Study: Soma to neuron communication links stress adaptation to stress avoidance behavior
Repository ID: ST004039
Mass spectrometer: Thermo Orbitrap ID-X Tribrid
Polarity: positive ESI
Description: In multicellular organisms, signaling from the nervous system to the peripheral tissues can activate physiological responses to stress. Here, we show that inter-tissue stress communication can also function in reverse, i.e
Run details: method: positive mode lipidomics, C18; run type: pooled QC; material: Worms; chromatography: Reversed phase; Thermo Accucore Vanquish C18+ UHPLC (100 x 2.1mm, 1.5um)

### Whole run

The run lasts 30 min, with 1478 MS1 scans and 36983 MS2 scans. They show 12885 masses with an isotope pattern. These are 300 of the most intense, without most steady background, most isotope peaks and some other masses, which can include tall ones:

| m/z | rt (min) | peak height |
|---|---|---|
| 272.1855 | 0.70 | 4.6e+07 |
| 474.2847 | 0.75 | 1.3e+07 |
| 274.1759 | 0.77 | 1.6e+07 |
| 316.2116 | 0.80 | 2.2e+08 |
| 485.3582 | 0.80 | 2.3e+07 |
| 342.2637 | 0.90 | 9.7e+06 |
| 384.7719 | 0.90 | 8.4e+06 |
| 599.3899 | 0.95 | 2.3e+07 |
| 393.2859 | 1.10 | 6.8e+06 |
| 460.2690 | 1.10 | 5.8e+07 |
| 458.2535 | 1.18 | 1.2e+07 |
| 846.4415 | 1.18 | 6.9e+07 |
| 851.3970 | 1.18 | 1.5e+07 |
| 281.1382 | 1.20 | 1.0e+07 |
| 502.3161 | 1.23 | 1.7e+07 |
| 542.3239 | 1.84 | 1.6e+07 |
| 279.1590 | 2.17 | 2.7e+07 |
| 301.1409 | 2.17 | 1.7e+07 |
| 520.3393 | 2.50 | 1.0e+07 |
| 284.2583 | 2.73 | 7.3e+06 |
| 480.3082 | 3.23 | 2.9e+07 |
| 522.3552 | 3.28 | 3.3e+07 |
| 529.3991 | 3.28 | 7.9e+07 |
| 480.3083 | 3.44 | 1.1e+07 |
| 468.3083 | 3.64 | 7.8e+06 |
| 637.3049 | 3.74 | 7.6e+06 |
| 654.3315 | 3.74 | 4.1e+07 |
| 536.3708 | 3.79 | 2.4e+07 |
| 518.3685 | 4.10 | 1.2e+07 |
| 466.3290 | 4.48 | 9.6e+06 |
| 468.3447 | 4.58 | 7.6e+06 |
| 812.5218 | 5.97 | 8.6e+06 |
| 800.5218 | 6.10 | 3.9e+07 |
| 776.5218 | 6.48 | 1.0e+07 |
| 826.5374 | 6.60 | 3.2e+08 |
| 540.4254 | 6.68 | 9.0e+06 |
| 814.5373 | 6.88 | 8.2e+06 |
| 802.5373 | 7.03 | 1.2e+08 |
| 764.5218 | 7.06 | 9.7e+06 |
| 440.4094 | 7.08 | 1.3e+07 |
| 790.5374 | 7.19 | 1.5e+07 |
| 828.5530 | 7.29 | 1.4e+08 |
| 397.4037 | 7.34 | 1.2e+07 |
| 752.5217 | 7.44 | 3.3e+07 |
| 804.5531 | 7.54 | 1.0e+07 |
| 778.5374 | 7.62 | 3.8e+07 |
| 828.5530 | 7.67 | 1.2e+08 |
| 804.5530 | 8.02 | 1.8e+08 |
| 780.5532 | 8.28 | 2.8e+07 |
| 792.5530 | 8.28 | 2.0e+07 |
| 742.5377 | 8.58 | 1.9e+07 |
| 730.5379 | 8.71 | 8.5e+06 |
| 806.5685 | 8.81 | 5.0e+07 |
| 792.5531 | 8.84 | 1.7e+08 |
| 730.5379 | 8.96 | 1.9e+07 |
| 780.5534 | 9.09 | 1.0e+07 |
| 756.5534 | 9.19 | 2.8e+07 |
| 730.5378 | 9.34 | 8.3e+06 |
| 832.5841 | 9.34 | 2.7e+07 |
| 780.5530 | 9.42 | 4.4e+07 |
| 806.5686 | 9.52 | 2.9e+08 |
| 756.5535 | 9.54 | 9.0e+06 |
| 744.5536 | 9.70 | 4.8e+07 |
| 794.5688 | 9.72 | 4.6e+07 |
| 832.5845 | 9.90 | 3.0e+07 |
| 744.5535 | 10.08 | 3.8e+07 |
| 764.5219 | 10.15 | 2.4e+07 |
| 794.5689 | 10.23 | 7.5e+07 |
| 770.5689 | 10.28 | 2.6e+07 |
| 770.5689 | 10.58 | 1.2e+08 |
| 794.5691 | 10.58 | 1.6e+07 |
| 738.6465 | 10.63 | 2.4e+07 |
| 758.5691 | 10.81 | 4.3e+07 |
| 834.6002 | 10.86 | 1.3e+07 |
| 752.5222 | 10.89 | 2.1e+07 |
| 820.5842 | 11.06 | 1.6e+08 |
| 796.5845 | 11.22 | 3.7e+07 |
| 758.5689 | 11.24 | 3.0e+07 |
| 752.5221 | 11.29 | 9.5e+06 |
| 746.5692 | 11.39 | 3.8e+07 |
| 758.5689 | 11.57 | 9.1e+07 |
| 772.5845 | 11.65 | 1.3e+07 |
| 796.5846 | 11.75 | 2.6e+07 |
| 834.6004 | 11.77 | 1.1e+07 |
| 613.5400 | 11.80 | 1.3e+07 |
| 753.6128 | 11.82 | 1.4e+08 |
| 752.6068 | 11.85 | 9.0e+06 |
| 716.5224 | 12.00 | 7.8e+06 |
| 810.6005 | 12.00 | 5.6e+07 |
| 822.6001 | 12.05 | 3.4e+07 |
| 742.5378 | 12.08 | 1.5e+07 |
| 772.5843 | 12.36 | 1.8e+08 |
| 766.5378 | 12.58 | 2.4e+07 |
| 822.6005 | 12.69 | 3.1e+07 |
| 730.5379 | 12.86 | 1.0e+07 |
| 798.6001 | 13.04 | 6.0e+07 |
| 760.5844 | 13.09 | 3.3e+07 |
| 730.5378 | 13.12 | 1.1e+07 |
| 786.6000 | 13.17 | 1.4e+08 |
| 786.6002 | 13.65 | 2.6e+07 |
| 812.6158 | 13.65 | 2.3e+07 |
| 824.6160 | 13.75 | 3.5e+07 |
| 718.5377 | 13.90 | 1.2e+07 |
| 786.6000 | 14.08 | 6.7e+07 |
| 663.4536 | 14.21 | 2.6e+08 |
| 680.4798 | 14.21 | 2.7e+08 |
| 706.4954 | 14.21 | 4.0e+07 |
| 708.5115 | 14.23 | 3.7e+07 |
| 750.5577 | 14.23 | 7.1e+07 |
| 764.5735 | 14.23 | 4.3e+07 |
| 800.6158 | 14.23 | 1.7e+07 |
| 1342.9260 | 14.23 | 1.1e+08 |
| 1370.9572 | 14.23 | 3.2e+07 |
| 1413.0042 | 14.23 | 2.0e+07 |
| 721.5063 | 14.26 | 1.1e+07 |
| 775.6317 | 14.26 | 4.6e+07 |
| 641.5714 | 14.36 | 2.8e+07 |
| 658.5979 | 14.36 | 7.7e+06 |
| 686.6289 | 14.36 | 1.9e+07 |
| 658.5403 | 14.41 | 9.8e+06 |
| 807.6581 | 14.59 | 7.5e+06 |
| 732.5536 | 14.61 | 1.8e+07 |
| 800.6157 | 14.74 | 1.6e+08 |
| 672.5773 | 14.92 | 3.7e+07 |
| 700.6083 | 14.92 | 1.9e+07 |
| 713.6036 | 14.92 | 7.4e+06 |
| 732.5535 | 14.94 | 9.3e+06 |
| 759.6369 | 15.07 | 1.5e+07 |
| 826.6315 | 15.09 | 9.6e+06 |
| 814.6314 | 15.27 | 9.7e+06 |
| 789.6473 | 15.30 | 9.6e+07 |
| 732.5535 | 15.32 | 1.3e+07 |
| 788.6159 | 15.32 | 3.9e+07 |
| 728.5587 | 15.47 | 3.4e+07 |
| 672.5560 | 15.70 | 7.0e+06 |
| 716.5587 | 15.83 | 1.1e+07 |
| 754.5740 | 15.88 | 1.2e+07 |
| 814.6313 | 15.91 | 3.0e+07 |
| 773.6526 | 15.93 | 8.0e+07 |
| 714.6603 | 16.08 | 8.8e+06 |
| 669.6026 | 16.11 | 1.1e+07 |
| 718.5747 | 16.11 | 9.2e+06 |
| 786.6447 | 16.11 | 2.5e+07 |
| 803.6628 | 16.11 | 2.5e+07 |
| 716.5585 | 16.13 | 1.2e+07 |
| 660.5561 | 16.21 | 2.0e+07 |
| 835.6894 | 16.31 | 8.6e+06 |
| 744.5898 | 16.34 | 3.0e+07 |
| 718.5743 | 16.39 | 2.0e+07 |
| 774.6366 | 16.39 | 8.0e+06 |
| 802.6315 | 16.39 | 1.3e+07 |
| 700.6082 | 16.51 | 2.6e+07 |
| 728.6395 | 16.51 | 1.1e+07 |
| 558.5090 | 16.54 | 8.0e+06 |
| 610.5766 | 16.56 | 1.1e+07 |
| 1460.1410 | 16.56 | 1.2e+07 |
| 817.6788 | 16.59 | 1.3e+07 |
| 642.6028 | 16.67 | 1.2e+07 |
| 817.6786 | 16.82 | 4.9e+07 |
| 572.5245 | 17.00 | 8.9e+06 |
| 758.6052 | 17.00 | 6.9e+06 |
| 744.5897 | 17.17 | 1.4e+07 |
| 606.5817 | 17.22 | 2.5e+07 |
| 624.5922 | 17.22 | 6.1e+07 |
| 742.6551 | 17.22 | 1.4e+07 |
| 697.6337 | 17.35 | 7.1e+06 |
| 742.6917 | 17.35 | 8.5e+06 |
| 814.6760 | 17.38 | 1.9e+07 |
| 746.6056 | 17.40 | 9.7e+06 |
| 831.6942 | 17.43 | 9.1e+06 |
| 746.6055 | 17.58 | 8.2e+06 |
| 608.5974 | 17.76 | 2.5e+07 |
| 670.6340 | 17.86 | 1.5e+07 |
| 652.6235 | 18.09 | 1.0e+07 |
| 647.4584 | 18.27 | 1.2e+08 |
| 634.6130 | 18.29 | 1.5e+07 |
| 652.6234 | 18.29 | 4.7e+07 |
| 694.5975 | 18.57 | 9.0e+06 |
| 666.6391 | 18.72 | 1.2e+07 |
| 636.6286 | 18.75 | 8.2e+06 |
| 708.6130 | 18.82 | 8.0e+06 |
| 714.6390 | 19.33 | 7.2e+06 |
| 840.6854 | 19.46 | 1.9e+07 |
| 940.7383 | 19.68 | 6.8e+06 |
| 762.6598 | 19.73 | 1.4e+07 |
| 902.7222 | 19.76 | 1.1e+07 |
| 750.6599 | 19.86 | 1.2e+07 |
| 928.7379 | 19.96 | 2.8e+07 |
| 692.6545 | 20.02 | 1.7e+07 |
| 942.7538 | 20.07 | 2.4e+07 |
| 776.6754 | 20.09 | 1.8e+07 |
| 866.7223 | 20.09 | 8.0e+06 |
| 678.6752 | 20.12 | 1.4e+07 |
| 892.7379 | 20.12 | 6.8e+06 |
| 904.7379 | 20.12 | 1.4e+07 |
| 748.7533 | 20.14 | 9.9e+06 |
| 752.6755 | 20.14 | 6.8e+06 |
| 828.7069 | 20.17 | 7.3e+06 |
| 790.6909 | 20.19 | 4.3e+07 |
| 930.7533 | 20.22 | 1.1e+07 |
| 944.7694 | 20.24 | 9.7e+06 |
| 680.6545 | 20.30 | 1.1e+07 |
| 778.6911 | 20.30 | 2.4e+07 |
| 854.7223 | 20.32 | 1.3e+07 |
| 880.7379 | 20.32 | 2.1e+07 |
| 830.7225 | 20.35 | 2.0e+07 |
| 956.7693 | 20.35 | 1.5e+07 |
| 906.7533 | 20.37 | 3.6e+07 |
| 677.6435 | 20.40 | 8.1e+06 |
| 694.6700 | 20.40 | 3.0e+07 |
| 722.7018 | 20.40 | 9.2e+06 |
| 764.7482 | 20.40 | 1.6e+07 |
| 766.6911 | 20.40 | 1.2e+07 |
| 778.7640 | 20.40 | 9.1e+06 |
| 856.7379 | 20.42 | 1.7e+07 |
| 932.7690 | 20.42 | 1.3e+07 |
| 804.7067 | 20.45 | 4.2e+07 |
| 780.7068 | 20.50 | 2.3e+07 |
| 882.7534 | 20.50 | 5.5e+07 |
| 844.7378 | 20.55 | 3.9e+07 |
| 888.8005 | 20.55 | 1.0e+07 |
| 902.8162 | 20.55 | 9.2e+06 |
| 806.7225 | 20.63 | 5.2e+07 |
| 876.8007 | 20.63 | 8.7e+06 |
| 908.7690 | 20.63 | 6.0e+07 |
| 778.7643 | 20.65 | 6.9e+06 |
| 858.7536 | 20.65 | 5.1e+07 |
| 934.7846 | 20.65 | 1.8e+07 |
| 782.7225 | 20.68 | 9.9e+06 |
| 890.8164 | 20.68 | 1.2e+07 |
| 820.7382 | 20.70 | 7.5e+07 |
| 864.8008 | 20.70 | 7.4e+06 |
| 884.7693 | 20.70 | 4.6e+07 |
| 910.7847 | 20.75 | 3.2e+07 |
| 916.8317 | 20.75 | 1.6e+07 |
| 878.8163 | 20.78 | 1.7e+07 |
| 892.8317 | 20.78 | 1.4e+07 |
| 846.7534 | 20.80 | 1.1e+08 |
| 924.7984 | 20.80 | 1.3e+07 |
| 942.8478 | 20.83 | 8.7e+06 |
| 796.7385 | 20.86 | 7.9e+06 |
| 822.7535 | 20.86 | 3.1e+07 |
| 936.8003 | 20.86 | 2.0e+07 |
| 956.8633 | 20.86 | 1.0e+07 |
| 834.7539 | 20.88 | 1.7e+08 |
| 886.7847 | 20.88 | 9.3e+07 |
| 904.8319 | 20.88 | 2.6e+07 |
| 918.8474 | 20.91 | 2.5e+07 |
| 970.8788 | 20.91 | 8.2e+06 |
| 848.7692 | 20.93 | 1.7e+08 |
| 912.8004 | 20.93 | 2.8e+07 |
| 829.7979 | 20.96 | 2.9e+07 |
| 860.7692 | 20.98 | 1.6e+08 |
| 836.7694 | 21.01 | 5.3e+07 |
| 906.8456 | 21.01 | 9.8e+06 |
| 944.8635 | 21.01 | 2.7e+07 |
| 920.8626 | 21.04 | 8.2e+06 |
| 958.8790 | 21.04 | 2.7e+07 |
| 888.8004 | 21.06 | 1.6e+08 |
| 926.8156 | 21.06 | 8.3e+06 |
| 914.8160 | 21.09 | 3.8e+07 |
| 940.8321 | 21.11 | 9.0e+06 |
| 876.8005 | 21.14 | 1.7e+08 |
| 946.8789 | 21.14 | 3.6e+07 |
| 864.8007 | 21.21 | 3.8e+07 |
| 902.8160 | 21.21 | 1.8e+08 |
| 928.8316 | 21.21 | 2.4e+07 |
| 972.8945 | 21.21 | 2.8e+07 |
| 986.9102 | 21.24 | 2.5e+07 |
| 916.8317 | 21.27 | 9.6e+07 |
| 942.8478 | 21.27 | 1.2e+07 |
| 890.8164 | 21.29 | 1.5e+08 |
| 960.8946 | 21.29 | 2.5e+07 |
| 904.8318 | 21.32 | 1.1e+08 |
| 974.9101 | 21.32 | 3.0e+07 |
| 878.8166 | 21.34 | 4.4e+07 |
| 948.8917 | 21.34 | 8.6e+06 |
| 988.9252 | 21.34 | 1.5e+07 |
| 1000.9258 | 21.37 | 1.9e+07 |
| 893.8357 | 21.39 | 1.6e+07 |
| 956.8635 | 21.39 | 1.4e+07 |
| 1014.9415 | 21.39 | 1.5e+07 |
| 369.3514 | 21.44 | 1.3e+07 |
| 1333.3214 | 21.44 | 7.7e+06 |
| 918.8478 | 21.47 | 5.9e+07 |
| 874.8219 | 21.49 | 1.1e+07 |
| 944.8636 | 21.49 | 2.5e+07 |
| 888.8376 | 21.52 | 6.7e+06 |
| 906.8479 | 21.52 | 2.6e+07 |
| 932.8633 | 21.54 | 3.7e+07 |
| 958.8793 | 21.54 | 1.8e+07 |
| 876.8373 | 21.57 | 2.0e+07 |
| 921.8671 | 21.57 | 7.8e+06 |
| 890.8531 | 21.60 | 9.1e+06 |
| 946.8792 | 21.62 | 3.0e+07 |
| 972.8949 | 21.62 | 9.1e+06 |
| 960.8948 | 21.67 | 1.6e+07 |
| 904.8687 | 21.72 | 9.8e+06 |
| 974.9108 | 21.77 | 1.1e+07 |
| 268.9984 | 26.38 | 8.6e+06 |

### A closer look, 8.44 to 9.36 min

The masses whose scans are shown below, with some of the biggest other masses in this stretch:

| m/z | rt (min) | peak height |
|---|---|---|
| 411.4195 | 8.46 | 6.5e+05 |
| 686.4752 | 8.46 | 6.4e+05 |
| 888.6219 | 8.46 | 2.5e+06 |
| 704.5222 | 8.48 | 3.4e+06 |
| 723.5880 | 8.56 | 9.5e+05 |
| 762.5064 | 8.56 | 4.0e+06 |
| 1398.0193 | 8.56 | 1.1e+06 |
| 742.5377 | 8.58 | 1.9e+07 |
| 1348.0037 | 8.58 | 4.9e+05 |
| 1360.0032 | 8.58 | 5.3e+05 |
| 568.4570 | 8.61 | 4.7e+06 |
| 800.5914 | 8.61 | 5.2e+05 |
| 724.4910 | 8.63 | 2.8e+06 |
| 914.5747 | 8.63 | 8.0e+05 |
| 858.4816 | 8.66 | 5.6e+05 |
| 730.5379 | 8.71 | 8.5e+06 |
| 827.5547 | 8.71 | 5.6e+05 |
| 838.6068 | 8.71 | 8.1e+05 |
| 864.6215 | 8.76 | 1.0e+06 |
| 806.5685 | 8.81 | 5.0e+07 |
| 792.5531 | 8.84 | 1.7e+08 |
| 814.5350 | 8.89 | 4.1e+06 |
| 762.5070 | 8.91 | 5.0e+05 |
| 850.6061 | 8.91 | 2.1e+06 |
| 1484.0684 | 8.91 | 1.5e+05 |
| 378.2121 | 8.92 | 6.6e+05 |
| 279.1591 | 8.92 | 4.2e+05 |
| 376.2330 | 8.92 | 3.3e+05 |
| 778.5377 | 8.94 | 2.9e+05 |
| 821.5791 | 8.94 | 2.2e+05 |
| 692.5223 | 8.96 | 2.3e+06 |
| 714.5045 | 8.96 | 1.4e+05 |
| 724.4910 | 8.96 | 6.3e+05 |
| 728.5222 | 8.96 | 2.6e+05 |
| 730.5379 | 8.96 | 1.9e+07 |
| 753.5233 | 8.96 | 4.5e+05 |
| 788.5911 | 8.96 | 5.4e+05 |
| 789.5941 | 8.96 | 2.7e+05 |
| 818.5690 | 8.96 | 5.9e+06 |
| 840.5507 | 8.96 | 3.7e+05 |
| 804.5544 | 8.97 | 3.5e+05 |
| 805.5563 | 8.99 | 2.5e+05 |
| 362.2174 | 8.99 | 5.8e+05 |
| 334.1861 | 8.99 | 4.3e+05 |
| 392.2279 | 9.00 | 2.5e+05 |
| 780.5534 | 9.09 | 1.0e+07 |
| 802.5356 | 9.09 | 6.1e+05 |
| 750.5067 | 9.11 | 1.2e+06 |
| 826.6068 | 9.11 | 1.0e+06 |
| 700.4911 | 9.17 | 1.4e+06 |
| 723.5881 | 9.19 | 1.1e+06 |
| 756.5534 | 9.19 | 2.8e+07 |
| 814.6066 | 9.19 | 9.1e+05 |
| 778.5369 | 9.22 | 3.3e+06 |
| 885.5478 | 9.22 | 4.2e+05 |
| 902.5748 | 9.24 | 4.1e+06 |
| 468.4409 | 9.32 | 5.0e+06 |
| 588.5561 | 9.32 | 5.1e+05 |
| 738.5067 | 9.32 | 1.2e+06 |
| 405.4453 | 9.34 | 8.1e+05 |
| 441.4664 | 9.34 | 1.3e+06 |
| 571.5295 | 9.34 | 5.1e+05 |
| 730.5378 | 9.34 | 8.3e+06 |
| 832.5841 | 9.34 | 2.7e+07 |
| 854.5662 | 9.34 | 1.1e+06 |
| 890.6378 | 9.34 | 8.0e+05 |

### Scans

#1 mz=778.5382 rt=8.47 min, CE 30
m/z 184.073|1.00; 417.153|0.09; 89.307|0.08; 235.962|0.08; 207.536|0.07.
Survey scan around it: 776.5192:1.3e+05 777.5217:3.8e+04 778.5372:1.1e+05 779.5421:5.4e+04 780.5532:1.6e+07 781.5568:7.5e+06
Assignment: Likely formula C44H76NO8P ([M+H]+, ion C44H77NO8P+). (p = 0.89). Likely class: Glycerophospholipids.
Peak formulas, by exact mass:
  184.073: C5H15NO4P+

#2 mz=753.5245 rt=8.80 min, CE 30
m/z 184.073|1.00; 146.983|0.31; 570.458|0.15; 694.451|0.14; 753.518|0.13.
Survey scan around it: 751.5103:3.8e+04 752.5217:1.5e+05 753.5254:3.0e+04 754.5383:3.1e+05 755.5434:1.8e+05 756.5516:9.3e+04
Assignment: Best ion formula, uncertain: C40H76NNaO8P+. What was isolated is the M+1 isotope of that ion. (p = 0.84)

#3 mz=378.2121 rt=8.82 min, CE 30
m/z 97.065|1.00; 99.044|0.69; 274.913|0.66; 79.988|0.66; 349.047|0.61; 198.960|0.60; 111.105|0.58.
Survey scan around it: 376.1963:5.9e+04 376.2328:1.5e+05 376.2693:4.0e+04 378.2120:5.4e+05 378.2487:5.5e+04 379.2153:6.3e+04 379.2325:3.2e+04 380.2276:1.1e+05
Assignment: Composition C17H32NO8+; not identified further. This scan alone may not settle the call.

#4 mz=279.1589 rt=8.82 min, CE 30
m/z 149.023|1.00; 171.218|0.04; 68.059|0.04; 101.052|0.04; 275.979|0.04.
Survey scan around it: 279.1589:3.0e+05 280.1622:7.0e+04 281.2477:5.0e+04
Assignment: Likely formula C16H22O4 ([M+H]+, ion C16H23O4+). (p = 0.73).
Peak formulas, by exact mass:
  149.023: C8H5O3+
Structure candidates for C16H22O4 [M+H]+, most likely first:
  Dibutyl phthalate, CCCCOC(=O)c1ccccc1C(=O)OCCCC: 26%
  Octyl hydrogen phthalate, CCCCCCCCOC(=O)c1ccccc1C(=O)O: 6%
  Diisobutyl phthalate, CC(C)COC(=O)c1ccccc1C(=O)OCC(C)C: 6%
  something else: 62%

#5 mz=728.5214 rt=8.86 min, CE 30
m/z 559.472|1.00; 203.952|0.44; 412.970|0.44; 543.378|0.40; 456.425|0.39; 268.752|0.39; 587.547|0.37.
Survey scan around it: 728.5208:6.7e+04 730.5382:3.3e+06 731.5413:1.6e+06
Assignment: Best ion formula, uncertain: C40H75NO8P+.

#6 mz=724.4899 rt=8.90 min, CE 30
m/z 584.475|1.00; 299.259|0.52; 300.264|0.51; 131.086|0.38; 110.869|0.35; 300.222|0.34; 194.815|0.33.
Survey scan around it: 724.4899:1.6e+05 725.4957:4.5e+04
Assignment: Best ion formula, uncertain: C40H71NO8P+. This scan alone may not settle the call.

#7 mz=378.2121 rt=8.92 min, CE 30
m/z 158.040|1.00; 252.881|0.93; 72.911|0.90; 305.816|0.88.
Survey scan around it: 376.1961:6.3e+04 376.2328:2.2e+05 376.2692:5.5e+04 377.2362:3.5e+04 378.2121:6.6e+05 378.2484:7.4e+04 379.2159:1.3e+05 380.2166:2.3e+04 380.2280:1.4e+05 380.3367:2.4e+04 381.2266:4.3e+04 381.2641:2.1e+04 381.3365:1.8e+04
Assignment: Best ion formula, uncertain: C17H32NO8+. This scan alone may not settle the call. Much of the strong signal is not assigned to this ion.

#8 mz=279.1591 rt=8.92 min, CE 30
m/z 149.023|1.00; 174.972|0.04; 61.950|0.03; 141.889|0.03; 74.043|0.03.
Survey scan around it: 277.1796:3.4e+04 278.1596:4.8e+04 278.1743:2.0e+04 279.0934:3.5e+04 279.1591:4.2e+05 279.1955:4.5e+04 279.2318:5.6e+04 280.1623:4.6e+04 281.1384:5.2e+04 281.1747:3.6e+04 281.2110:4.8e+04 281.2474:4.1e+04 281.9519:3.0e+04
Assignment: Best ion formula, uncertain: C16H23O4+. (p = 0.89).
Peak formulas, by exact mass:
  149.023: C8H5O3+
Structure candidates for C16H22O4 [M+H]+, most likely first:
  Dibutyl phthalate, CCCCOC(=O)c1ccccc1C(=O)OCCCC: 26%
  Diisobutyl phthalate, CC(C)COC(=O)c1ccccc1C(=O)OCC(C)C: 6%
  Octyl hydrogen phthalate, CCCCCCCCOC(=O)c1ccccc1C(=O)O: 5%
  something else: 63%

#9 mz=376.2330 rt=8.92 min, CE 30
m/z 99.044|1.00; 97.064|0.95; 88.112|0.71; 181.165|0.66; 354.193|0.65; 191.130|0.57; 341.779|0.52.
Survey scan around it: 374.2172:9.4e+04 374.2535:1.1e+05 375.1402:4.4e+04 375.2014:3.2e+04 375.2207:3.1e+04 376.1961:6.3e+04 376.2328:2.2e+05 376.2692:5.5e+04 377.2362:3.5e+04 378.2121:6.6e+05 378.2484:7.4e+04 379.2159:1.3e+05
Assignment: Best ion formula, uncertain: C18H34NO7+. This scan alone may not settle the call. (p = 0.88).
Peak formulas, by exact mass:
  88.112: C5H14N+
  97.064: C6H9O+
  99.044: C5H7O2+
  191.130: C12H17NO+•

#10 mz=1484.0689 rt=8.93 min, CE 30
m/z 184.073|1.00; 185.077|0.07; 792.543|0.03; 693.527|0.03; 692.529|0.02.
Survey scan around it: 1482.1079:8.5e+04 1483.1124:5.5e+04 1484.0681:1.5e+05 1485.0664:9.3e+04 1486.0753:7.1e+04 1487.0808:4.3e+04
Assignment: Best ion formula, uncertain: C82H153N2O16P2+.
Peak formulas, by exact mass:
  184.073: C5H15NO4P+

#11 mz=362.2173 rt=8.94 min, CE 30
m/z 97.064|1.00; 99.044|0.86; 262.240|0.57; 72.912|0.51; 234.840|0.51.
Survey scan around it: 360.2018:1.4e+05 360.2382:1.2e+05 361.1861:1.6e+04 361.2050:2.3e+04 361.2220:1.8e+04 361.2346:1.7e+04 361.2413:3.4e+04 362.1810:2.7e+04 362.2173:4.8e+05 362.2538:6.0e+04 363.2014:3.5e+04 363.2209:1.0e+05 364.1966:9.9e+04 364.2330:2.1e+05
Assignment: Composition C17H32NO7+; not identified further. This scan alone may not settle the call. (p = 0.92).
Peak formulas, by exact mass:
  97.064: C6H9O+
  99.044: C5H7O2+
Structure candidates for C17H28O7 [M+NH4]+, most likely first:
  [6-oxo-6-(2-prop-2-enoyloxyethoxy)hexyl] 6-hydroxyhexanoate, C=CC(=O)OCCOC(=O)CCCCCOC(=O)CCCCCO: 28%
  something else: 72%

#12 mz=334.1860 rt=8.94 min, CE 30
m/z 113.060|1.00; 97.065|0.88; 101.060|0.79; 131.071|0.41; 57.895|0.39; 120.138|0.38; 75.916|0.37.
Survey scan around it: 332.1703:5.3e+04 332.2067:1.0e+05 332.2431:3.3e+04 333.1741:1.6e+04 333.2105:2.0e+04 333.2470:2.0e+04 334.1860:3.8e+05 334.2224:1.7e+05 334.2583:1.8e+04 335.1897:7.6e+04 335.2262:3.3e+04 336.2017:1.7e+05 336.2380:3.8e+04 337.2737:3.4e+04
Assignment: Best ion formula, uncertain: C15H28NO7+. This scan alone may not settle the call. (p = 0.88).
Peak formulas, by exact mass:
  97.065: C6H9O+
  101.060: C5H9O2+
  113.060: C6H9O2+
  131.071: C6H11O3+

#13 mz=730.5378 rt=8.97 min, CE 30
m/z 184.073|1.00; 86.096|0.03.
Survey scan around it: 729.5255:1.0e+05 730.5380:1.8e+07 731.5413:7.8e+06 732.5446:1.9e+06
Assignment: Composition C40H77NO8P+; not identified further. (p = 1.00).
Peak formulas, by exact mass:
  184.073: C5H15NO4P+

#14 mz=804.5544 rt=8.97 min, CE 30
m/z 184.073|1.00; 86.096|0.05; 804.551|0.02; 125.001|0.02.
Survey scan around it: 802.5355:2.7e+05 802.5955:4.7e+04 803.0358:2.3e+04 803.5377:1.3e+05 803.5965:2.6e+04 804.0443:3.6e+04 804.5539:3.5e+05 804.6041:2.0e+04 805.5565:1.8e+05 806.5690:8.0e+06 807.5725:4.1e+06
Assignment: phosphatidylcholine; PC 38:7; C46H78NO8P; [M+H]+.
Peak formulas, by exact mass:
  86.096: C5H12N+
  184.073: C5H15NO4P+
  804.551: precursor

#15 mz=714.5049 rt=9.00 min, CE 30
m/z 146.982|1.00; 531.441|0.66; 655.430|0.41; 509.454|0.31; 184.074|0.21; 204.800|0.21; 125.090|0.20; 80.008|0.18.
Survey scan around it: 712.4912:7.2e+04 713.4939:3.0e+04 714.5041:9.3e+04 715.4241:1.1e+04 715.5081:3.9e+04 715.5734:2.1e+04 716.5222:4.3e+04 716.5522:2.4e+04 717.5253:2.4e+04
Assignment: Likely formula C37H74NO8P ([M+Na]+, ion C37H74NNaO8P+). (p = 0.94).
Peak formulas, by exact mass:
  146.982: C2H5NaO4P+
  509.454: C30H62NaO4+
  655.430: C34H65NaO8P+ (loss of C3H9N)

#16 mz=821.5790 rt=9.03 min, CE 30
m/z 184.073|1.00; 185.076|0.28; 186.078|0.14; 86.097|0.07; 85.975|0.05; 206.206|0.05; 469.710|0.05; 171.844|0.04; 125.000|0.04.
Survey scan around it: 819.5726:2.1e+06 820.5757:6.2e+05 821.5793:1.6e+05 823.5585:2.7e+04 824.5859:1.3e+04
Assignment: Tentatively the lipid PC 38:7 (C46H78NO8P, [M+NH4]+). This ion alone may not settle the call. (p = 0.52).
Peak formulas, by exact mass:
  86.097: C5H12N+
  125.000: C2H6O4P+
  184.073: C5H15NO4P+

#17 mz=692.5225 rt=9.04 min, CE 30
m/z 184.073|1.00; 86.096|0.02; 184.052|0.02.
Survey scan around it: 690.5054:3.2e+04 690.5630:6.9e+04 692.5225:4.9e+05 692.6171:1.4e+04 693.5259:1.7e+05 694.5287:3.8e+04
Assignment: Appears at about the same time as scan 15, and together they fit one molecule, C37H74NO8P, as [M+Na]+ there and [M+H]+ here. [M+H]+ of PC 29:0, C37H74NO8P (rule-based lipid annotation).
Peak formulas, by exact mass:
  184.073: C5H15NO4P+

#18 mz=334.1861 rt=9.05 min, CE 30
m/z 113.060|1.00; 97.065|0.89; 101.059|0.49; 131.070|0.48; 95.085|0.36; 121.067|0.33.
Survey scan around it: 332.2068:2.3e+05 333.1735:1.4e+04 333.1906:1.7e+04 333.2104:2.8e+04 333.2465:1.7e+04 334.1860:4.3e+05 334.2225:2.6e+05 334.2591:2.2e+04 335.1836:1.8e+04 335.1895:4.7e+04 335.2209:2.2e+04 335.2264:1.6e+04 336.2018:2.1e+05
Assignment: Likely formula C15H24O7 ([M+NH4]+, ion C15H28NO7+). (p = 0.76).
Peak formulas, by exact mass:
  95.085: C7H11+
  97.065: C6H9O+
  101.059: C5H9O2+
  113.060: C6H9O2+
  131.070: C6H11O3+

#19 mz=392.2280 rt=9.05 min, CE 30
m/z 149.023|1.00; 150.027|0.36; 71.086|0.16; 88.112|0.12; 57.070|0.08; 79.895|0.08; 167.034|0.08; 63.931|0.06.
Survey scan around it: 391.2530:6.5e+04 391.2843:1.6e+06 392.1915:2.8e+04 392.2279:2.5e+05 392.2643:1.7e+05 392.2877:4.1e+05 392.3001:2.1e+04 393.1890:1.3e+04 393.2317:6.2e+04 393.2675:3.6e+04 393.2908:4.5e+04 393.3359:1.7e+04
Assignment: Best ion formula, uncertain: C18H34NO8+. The call may need more than this one scan. (p = 0.69) The spectrum may be mixed.
Peak formulas, by exact mass:
  57.070: C4H9+
  71.086: C5H11+
  149.023: C8H5O3+
  167.034: C8H7O4+

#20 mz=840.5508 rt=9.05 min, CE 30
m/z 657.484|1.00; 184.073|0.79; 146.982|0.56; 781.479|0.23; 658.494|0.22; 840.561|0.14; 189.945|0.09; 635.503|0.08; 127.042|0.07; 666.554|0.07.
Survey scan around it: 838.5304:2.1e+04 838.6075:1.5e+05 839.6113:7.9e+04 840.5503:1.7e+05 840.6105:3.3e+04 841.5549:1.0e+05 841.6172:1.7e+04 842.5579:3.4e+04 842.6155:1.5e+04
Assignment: Best ion formula, uncertain: C47H80NNaO8P+. (p = 0.51). Likely class: Glycerophospholipids.
Peak formulas, by exact mass:
  146.982: C2H5NaO4P+
  635.503: C42H67O4+

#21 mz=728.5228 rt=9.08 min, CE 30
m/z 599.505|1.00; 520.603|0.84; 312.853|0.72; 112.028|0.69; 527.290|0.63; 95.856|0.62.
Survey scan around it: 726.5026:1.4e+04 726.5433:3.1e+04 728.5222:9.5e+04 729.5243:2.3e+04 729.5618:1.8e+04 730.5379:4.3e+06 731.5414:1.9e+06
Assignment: Best ion formula, uncertain: C40H75NO8P+. This scan alone may not settle the call. Much of the strong signal is not assigned to this ion.

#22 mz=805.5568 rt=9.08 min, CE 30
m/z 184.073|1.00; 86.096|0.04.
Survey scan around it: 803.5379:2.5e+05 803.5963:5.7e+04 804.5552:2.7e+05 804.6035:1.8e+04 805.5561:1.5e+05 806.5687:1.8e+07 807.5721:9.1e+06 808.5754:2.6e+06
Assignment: Likely the lipid PC 38:7 (C46H78NO8P, [M+H]+). What was isolated is the M+1 isotope of that ion. (p = 0.88)

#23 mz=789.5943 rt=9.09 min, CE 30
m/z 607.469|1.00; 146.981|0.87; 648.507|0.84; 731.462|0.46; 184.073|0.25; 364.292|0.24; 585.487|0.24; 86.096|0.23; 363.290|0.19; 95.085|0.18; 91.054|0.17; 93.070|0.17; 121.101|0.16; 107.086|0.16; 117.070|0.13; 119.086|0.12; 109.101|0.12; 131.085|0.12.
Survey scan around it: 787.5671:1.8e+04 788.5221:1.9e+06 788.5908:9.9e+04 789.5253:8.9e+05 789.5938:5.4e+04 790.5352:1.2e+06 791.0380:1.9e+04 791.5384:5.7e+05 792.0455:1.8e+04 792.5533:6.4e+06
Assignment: Low-mass fragments fit 131.085 C10H11+, 121.101 C9H13+, 119.086 C9H11+, 117.070 C9H9+, 109.101 C8H13+, 107.086 C8H11+, 95.085 C7H11+, 93.070 C7H9+, 91.054 C7H7+, 86.096 C5H12N+. The spectrum may be mixed.

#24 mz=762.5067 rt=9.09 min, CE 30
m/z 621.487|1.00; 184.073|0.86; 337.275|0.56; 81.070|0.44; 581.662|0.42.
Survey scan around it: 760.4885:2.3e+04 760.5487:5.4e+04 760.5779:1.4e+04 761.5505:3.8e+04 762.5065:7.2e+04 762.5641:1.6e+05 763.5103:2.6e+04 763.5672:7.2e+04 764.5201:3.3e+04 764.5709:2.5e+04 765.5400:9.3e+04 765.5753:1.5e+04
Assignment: Best ion formula, uncertain: C43H73NO8P+. (p = 0.72) Likely class: Glycerophospholipids. The spectrum may be mixed.
Peak formulas, by exact mass:
  81.070: C6H9+
  184.073: C5H15NO4P+
  337.275: C24H35N+•
  621.487: C41H65O4+

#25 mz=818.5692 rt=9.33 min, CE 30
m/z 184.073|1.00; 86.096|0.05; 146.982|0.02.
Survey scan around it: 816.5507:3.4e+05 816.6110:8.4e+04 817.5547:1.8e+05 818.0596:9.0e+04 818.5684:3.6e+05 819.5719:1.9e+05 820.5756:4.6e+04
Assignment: Likely formula C47H80NO8P ([M+H]+, ion C47H81NO8P+). (p = 0.94). Likely class: Glycerophospholipids.
Peak formulas, by exact mass:
  86.096: C5H12N+
  184.073: C5H15NO4P+

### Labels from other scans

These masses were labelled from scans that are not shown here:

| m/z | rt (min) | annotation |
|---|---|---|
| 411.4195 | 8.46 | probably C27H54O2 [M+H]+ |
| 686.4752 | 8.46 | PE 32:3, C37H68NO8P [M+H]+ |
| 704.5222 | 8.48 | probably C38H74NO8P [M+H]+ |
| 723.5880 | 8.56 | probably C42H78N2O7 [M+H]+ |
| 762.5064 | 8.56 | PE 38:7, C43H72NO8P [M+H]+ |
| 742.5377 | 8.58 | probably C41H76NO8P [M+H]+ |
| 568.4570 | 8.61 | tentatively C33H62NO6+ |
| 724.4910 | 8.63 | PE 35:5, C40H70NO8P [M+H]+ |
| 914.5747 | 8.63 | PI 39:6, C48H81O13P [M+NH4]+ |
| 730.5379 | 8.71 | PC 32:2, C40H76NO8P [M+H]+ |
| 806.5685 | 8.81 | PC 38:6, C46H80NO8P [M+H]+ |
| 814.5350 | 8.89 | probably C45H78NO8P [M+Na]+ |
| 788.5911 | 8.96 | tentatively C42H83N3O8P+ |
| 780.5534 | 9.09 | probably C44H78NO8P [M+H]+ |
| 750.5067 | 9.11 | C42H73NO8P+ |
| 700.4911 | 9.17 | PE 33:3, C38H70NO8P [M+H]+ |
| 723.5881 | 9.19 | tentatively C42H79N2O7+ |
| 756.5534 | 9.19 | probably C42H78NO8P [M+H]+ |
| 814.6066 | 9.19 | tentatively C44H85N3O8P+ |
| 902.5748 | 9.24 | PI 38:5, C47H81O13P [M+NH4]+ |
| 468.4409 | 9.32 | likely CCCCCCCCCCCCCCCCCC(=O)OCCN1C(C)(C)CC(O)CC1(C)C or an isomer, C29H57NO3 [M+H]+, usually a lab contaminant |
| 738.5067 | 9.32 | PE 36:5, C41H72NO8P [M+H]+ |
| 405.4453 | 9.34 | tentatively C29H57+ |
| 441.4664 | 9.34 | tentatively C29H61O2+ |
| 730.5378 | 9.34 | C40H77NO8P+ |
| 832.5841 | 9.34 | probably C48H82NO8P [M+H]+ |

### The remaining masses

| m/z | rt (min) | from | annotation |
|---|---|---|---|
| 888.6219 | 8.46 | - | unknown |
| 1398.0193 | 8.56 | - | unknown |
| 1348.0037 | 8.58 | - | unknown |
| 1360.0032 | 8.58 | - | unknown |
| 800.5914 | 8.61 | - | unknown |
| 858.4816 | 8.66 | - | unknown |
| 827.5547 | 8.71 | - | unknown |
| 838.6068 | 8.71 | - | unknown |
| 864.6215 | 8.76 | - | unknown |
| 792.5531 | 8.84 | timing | probably [M+H]+ of the molecule that gives 814.5350 (C45H78NO8P) |
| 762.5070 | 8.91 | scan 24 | tentatively C43H73NO8P+ (the spectrum may be mixed) |
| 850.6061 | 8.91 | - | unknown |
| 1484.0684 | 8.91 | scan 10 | tentatively C82H153N2O16P2+ |
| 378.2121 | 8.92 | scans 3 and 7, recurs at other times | probably C17H32NO8+ (perhaps background, or a peak's tail) |
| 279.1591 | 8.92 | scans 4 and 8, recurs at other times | probably C16H22O4 [M+H]+ (perhaps background, or a peak's tail) |
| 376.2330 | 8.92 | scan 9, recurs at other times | tentatively C18H34NO7+ (perhaps background, or a peak's tail) |
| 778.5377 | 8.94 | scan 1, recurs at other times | probably C44H76NO8P [M+H]+ (perhaps background, or a peak's tail) |
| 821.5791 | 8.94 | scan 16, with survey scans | probably an isotope peak of 818.5690, and not the ion that its scan alone suggests |
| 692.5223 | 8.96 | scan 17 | PC 29:0, C37H74NO8P [M+H]+ |
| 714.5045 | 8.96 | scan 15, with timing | probably [M+Na]+ of the molecule that gives 692.5223 (PC 29:0) |
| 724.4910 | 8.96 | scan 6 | tentatively C40H71NO8P+ |
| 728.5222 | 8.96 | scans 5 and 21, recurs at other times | tentatively C40H75NO8P+ (perhaps background, or a peak's tail) |
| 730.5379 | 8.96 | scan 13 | C40H77NO8P+ |
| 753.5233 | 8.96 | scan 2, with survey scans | probably an isotope peak of 752.5200 |
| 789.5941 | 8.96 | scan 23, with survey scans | probably an isotope peak of 788.5911 |
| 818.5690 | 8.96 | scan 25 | probably C47H80NO8P [M+H]+ |
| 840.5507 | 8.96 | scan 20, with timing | probably [M+Na]+ of the molecule that gives 818.5690 (C47H80NO8P) |
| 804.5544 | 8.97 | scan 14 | PC 38:7, C46H78NO8P [M+H]+ |
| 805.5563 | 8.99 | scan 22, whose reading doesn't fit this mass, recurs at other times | unknown (perhaps background, or a peak's tail) |
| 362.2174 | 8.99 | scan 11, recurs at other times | probably C17H32NO7+ (perhaps background, or a peak's tail) |
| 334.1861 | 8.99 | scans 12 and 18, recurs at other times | probably C15H24O7 [M+NH4]+ (perhaps background, or a peak's tail) |
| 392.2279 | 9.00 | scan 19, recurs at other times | tentatively C18H34NO8+ (the spectrum may be mixed) (perhaps background, or a peak's tail) |
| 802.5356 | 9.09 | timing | probably [M+Na]+ of the molecule that gives 780.5534 (C44H78NO8P) |
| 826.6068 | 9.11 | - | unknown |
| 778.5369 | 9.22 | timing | probably [M+Na]+ of the molecule that gives 756.5534 (C42H78NO8P) |
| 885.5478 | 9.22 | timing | probably [M+H]+ of the molecule that gives 902.5748 (PI 38:5) |
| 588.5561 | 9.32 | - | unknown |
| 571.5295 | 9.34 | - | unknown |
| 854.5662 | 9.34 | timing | probably [M+Na]+ of the molecule that gives 832.5841 (C48H82NO8P) |
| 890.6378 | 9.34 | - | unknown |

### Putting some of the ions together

- At 8.89 min, 2 masses probably come from one molecule, C45H78NO8P: 814.5350 [M+Na]+ and 792.5531 [M+H]+.
- At 8.96 min, 2 masses probably come from one molecule, PC 29:0 (C37H74NO8P): 692.5223 [M+H]+ and 714.5045 [M+Na]+.
- At 8.96 min, 2 masses probably come from one molecule, C47H80NO8P: 818.5690 [M+H]+ and 840.5507 [M+Na]+.
- At 9.09 min, 2 masses probably come from one molecule, C44H78NO8P: 780.5534 [M+H]+ and 802.5356 [M+Na]+.
- At 9.19 min, 2 masses probably come from one molecule, C42H78NO8P: 756.5534 [M+H]+ and 778.5369 [M+Na]+.
- At 9.24 min, 2 masses probably come from one molecule, PI 38:5 (C47H81O13P): 902.5748 [M+NH4]+ and 885.5478 [M+H]+.
- At 9.34 min, 2 masses probably come from one molecule, C48H82NO8P: 832.5841 [M+H]+ and 854.5662 [M+Na]+.